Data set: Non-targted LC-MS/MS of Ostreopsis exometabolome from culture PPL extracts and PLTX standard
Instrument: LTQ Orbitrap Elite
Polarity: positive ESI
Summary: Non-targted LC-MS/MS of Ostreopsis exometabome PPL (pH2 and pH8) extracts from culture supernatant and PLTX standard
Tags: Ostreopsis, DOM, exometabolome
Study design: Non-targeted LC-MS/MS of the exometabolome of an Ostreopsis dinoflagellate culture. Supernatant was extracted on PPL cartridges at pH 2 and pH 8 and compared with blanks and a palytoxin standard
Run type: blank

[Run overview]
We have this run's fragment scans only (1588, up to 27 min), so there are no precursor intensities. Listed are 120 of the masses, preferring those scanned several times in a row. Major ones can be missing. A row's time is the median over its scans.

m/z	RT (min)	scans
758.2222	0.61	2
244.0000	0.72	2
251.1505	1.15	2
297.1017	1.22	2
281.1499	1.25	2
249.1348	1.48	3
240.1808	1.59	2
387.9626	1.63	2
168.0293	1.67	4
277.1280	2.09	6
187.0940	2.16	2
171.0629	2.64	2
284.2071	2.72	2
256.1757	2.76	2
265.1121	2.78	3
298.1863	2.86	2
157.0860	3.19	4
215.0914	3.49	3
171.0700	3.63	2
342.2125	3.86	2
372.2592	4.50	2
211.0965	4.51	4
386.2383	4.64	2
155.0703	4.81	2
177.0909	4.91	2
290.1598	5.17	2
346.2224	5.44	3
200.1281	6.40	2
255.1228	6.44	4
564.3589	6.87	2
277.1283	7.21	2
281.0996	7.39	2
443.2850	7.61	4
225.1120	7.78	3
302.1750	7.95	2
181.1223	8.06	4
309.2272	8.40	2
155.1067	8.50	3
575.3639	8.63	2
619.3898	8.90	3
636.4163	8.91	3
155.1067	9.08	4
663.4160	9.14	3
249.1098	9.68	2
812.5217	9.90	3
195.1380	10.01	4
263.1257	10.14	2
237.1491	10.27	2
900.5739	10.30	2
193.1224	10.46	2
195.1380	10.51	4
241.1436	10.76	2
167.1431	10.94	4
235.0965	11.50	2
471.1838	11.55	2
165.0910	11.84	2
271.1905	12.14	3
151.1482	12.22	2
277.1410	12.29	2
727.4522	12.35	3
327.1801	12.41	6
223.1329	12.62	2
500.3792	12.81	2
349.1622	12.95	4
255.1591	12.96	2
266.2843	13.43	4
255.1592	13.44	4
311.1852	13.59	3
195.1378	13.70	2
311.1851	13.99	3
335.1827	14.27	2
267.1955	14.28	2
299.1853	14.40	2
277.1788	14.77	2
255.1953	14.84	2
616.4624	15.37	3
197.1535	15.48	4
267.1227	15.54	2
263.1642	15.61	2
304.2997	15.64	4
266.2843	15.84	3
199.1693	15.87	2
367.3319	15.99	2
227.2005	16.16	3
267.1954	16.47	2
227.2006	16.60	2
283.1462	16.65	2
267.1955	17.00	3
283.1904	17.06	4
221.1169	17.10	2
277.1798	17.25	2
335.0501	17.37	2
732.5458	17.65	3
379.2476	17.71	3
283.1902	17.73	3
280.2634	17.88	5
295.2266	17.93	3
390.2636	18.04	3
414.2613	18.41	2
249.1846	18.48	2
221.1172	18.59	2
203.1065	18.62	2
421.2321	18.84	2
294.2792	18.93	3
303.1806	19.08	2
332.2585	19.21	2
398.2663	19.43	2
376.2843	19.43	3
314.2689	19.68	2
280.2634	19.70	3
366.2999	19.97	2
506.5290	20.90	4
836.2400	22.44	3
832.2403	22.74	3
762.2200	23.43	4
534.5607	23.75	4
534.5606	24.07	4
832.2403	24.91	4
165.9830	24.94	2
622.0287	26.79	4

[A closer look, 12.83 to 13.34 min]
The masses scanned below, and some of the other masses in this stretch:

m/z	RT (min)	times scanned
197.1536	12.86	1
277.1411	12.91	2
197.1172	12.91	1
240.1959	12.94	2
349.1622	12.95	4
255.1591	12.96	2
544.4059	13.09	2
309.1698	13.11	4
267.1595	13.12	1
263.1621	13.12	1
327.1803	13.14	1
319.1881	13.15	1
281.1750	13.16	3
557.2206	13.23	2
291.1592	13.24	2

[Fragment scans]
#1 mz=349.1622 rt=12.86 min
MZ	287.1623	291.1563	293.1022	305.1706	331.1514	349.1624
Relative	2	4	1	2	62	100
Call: Ion formula probably C17H26NaO6+. Estimated probability 0.83.
Fragment ions:
- 349.1624 precursor
- 331.1514 C17H24NaO5+
- 291.1563 C15H24NaO4+

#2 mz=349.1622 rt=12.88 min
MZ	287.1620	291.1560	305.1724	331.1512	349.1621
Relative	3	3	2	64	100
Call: C17H26NaO6+; most likely C17H26O6 as [M+Na]+. No structure assigned. Estimated probability 0.99.
Fragment ions:
- 349.1621 precursor
- 331.1512 C17H24NaO5+
- 291.1560 C15H24NaO4+
- 287.1620 C16H24NaO3+
Possible structures for C17H26O6 [M+Na]+ (probability):
- CC1CCC2C(C)C(CC(=O)O)OC3OC4(C)CCC1C32OO4 (0.14)
- CC1C(O)C(CC(=O)O)C(=O)C2(C)C3CC(C)(C)C3C(O)C12O (0.03)
- other (0.83)

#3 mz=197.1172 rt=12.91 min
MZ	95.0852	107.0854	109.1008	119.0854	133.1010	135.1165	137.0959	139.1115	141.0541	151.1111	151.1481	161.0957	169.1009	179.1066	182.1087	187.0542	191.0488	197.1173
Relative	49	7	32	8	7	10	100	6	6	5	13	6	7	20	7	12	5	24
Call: Ion formula C11H17O3+; adduct and structure open. Estimated probability 1.00.
Fragment ions:
- 197.1173 precursor
- 179.1066 C11H15O2+
- 161.0957 C11H13O+
- 151.1111 C10H15O+
- 141.0541 C7H9O3+
- 139.1115 C9H15O+
- 137.0959 C9H13O+
- 135.1165 C10H15+
- 133.1010 C10H13+
- 119.0854 C9H11+
- 109.1008 C8H13+
- 107.0854 C8H11+
- 95.0852 C7H11+

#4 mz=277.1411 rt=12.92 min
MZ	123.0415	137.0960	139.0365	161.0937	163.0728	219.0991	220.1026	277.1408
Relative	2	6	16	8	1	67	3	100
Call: C14H22NaO4+; most likely C14H22O4 as [M+Na]+. No structure assigned. Estimated probability 0.86.
Fragment ions:
- 277.1408 precursor
- 219.0991 C11H16NaO3+
- 161.0937 C9H14NaO+
- 139.0365 C5H8NaO3+
- 137.0960 C9H13O+

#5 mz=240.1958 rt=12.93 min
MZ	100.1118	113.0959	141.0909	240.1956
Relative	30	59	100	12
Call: C14H26NO2+; most likely C14H25NO2 as [M+H]+. No structure assigned. Estimated probability 0.96.
Fragment ions:
- 240.1956 precursor
- 141.0909 C8H13O2+
- 113.0959 C7H13O+
- 100.1118 C6H14N+

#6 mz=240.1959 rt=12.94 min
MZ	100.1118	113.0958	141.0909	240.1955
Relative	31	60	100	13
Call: C14H26NO2+; most likely C14H25NO2 as [M+H]+. No structure assigned. Estimated probability 0.96.
Fragment ions:
- 240.1955 precursor
- 141.0909 C8H13O2+
- 113.0958 C7H13O+
- 100.1118 C6H14N+

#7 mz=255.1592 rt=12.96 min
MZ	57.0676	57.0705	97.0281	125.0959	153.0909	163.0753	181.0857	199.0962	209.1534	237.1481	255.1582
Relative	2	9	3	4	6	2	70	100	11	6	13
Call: Elutes with scan 4, and the two masses fit one molecule, C14H22O4, as [M+Na]+ there and [M+H]+ here. That would make the ion C14H23O4+.
Fragment ions:
- 255.1582 precursor
- 237.1481 C14H21O3+
- 209.1534 C13H21O2+
- 199.0962 C10H15O4+
- 181.0857 C10H13O3+
- 153.0909 C9H13O2+
- 125.0959 C8H13O+
- 57.0705 C4H9+

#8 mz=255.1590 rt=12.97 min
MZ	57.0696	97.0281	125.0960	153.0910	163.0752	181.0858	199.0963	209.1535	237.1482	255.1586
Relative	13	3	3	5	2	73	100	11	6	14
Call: Appears at about the same time as scan 4, and the two masses fit one molecule, C14H22O4, as [M+Na]+ there and [M+H]+ here. That would make the ion C14H23O4+.
Fragment ions:
- 255.1586 precursor
- 237.1482 C14H21O3+
- 209.1535 C13H21O2+
- 199.0963 C10H15O4+
- 181.0858 C10H13O3+
- 153.0910 C9H13O2+
- 57.0696 C4H9+

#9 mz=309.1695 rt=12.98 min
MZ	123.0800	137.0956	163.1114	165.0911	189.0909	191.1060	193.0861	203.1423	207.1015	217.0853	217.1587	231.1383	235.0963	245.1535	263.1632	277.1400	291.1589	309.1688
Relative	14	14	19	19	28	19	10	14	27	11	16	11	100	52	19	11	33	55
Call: Ion formula C17H25O5+; adduct and structure open. Estimated probability 0.99.
Fragment ions:
- 309.1688 precursor
- 291.1589 C17H23O4+
- 263.1632 C16H23O3+
- 245.1535 C16H21O2+
- 235.0963 C13H15O4+
- 231.1383 C15H19O2+
- 217.1587 C15H21O+
- 207.1015 C12H15O3+
- 203.1423 C14H19O+
- 193.0861 C11H13O3+
- 191.1060 C12H15O2+
- 189.0909 C12H13O2+
- 165.0911 C10H13O2+
- 163.1114 C11H15O+
- 137.0956 C9H13O+
- 123.0800 C8H11O+

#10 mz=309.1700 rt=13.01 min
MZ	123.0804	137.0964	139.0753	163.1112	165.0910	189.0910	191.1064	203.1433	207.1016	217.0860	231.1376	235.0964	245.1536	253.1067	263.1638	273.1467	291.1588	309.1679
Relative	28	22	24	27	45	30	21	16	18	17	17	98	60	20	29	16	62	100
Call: C17H25O5+; most likely C17H24O5 as [M+H]+. No structure assigned. Estimated probability 0.78.
Fragment ions:
- 309.1679 precursor
- 291.1588 C17H23O4+
- 273.1467 C17H21O3+
- 263.1638 C16H23O3+
- 253.1067 C13H17O5+
- 245.1536 C16H21O2+
- 235.0964 C13H15O4+
- 231.1376 C15H19O2+
- 207.1016 C12H15O3+
- 203.1433 C14H19O+
- 191.1064 C12H15O2+
- 189.0910 C12H13O2+
- 165.0910 C10H13O2+
- 163.1112 C11H15O+
- 139.0753 C8H11O2+
- 137.0964 C9H13O+
- 123.0804 C8H11O+
Possible structures for C17H24O5 [M+H]+ (probability):
- Cytosporin A, CCCCCC1=C(C=O)C2OC(C)(C)C(O)CC23OC3C1=O (0.10)
- other (0.90)

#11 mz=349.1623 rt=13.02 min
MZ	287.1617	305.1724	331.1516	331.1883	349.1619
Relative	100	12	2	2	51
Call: C17H26NaO6+; most likely C17H26O6 as [M+Na]+. No structure assigned. Estimated probability 0.99.
Fragment ions:
- 349.1619 precursor
- 305.1724 C16H26NaO4+
- 287.1617 C16H24NaO3+

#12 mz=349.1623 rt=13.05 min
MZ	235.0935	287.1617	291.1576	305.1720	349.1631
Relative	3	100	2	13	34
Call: C17H26NaO6+; most likely C17H26O6 as [M+Na]+. No structure assigned. Estimated probability 0.98.
Fragment ions:
- 349.1631 precursor
- 305.1720 C16H26NaO4+
- 287.1617 C16H24NaO3+

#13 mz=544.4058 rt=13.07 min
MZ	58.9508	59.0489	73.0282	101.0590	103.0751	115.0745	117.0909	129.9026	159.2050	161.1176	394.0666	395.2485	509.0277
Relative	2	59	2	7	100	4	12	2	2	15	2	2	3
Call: C26H58NO10+; most likely C26H54O10 as [M+NH4]+. No structure assigned. Estimated probability 0.81.
Fragment ions:
- 161.1176 C8H17O3+
- 117.0909 C6H13O2+
- 103.0751 C5H11O2+
- 101.0590 C5H9O2+
- 59.0489 C3H7O+
Possible structures for C26H54O10 [M+NH4]+ (probability):
- CC(O)COC(C)COC(C)COC(C)COC(C)COC(C)COC(C)COC(C)COCCO (in silico) (0.13)
- CC(CO)OCC(C)OCC(C)OCC(C)OCC(C)OCC(C)OCC(C)OCC(C)OCCO (in silico) (0.07)
- other (0.80)

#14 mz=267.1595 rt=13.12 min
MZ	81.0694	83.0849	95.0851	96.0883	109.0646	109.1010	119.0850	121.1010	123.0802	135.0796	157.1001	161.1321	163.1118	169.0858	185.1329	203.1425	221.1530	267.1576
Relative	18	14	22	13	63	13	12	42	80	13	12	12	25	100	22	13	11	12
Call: Ion formula C15H23O4+; adduct and structure open. Estimated probability 1.00.
Fragment ions:
- 267.1576 precursor
- 221.1530 C14H21O2+
- 203.1425 C14H19O+
- 185.1329 C14H17+
- 169.0858 C9H13O3+
- 163.1118 C11H15O+
- 161.1321 C12H17+
- 157.1001 C12H13+
- 135.0796 C9H11O+
- 123.0802 C8H11O+
- 121.1010 C9H13+
- 119.0850 C9H11+
- 109.1010 C8H13+
- 109.0646 C7H9O+
- 95.0851 C7H11+
- 83.0849 C6H11+
- 81.0694 C6H9+

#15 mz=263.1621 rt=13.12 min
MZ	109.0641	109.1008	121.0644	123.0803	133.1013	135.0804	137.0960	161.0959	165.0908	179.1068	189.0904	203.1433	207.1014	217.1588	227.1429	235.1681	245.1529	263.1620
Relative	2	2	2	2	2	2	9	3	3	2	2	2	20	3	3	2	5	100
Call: Low-mass fragments fit 137.0960 C9H13O+, 123.0803 C8H11O+, 121.0644 C8H9O+, 109.1008 C8H13+. No formula scored well. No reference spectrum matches.

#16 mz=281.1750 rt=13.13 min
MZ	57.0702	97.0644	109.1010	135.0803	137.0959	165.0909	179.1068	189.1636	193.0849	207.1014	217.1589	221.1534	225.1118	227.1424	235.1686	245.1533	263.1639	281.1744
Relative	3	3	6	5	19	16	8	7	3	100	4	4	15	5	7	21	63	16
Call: Ion formula C16H25O4+; adduct and structure open. Estimated probability 0.99.
Fragment ions:
- 281.1744 precursor
- 263.1639 C16H23O3+
- 245.1533 C16H21O2+
- 235.1686 C15H23O2+
- 227.1424 C16H19O+
- 225.1118 C12H17O4+
- 221.1534 C14H21O2+
- 207.1014 C12H15O3+
- 189.1636 C14H21+
- 179.1068 C11H15O2+
- 165.0909 C10H13O2+
- 137.0959 C9H13O+
- 135.0803 C9H11O+
- 109.1010 C8H13+

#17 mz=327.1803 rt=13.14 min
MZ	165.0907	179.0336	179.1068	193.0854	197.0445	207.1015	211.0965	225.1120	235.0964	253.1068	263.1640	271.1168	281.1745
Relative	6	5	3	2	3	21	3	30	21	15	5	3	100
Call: Ion formula probably C17H27O6+. Estimated probability 0.77.
Fragment ions:
- 281.1745 C16H25O4+
- 263.1640 C16H23O3+
- 253.1068 C13H17O5+
- 225.1120 C12H17O4+
- 207.1015 C12H15O3+
- 179.0336 C9H7O4+
- 165.0907 C10H13O2+

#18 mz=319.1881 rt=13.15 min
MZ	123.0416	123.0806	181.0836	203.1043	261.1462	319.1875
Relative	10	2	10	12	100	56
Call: C17H28NaO4+; most likely C17H28O4 as [M+Na]+. No structure assigned. Estimated probability 0.86.
Fragment ions:
- 319.1875 precursor
- 261.1462 C14H22NaO3+
- 203.1043 C11H16NaO2+
- 181.0836 C8H14NaO3+
- 123.0416 C5H8NaO2+

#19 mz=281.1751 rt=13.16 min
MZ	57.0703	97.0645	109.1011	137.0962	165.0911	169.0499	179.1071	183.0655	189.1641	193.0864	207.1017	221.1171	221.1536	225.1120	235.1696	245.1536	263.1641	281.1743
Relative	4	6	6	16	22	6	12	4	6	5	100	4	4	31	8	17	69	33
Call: Ion formula C16H25O4+; adduct and structure open. Estimated probability 0.99.
Fragment ions:
- 281.1743 precursor
- 263.1641 C16H23O3+
- 245.1536 C16H21O2+
- 235.1696 C15H23O2+
- 225.1120 C12H17O4+
- 221.1536 C14H21O2+
- 221.1171 C13H17O3+
- 207.1017 C12H15O3+
- 193.0864 C11H13O3+
- 189.1641 C14H21+
- 179.1071 C11H15O2+
- 169.0499 C8H9O4+
- 165.0911 C10H13O2+
- 137.0962 C9H13O+
- 109.1011 C8H13+
- 97.0645 C6H9O+

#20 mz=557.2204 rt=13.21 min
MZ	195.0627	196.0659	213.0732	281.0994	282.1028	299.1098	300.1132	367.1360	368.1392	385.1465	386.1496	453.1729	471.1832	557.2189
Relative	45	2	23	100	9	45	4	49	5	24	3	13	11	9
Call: Likely CC(O)CC(=O)OC(C)CC(=O)OC(C)CC(=O)OC(C)CC(=O)OC(C)CC(=O)OC(C)CC(=O)O (C24H38O13, [M+Na]+). Estimated probability 0.79. Class: Carboxylic acids and derivatives.
Fragment ions:
- 557.2189 precursor
- 385.1465 C16H26NaO9+
- 367.1360 C16H24NaO8+
- 299.1098 C12H20NaO7+
- 281.0994 C12H18NaO6+
- 213.0732 C8H14NaO5+
- 195.0627 C8H12NaO4+
Possible structures for C24H38O13 [M+Na]+ (probability):
- CC(O)CC(=O)OC(C)CC(=O)OC(C)CC(=O)OC(C)CC(=O)OC(C)CC(=O)OC(C)CC(=O)O (0.79)
- other (0.21)

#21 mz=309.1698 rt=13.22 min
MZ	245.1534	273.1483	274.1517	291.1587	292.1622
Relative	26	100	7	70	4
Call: C17H25O5+; most likely C17H24O5 as [M+H]+. No structure assigned. Estimated probability 0.86.
Fragment ions:
- 291.1587 C17H23O4+
- 273.1483 C17H21O3+
- 245.1534 C16H21O2+

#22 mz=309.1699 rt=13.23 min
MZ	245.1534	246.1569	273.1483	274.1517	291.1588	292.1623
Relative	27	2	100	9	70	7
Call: C17H25O5+; most likely C17H24O5 as [M+H]+. No structure assigned. Estimated probability 0.86.
Fragment ions:
- 291.1588 C17H23O4+
- 273.1483 C17H21O3+
- 245.1534 C16H21O2+

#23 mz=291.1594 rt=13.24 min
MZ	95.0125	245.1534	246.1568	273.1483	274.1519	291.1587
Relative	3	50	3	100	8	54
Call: Ion formula C17H23O4+; adduct and structure open. Estimated probability 0.99.
Fragment ions:
- 291.1587 precursor
- 273.1483 C17H21O3+
- 245.1534 C16H21O2+

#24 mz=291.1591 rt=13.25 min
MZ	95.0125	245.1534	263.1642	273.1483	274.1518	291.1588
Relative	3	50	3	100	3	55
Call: Ion formula C17H23O4+; adduct and structure open. Estimated probability 0.99.
Fragment ions:
- 291.1588 precursor
- 273.1483 C17H21O3+
- 245.1534 C16H21O2+

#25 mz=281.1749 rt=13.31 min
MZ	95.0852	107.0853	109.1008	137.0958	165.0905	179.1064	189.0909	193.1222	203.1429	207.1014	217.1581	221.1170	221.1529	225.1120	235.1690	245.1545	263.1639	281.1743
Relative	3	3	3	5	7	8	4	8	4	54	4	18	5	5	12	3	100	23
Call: C16H25O4+; most likely C16H24O4 as [M+H]+. No structure assigned. Estimated probability 0.86.
Fragment ions:
- 281.1743 precursor
- 263.1639 C16H23O3+
- 235.1690 C15H23O2+
- 225.1120 C12H17O4+
- 221.1529 C14H21O2+
- 221.1170 C13H17O3+
- 207.1014 C12H15O3+
- 203.1429 C14H19O+
- 193.1222 C12H17O2+
- 179.1064 C11H15O2+
- 165.0905 C10H13O2+
- 137.0958 C9H13O+

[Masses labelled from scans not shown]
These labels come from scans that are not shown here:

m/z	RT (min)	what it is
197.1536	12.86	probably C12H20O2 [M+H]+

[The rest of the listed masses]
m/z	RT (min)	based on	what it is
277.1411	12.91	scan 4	probably C14H22O4 [M+Na]+
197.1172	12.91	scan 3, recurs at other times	C11H17O3+ (perhaps background, or a peak's tail)
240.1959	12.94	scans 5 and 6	probably C14H25NO2 [M+H]+
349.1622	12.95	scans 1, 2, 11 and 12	probably C17H26O6 [M+Na]+
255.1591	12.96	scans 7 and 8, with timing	probably [M+H]+ of the molecule that gives 277.1411 (C14H22O4)
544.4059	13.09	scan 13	probably C26H54O10 [M+NH4]+
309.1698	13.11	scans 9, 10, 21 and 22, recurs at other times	probably C17H24O5 [M+H]+ (perhaps background, or a peak's tail)
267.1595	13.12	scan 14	C15H23O4+
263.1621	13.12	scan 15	no label
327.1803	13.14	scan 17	tentatively C17H27O6+
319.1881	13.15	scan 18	probably C17H28O4 [M+Na]+
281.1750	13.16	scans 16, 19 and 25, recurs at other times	probably C16H24O4 [M+H]+ (perhaps background, or a peak's tail)
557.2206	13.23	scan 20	likely CC(O)CC(=O)OC(C)CC(=O)OC(C)CC(=O)OC(C)CC(=O)OC(C)CC(=O)OC(C)CC(=O)O, C24H38O13 [M+Na]+, usually a lab contaminant
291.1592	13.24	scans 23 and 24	C17H23O4+

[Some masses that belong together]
- At 12.91 min, 2 masses probably come from one molecule, C14H22O4: 277.1411 [M+Na]+ and 255.1591 [M+H]+.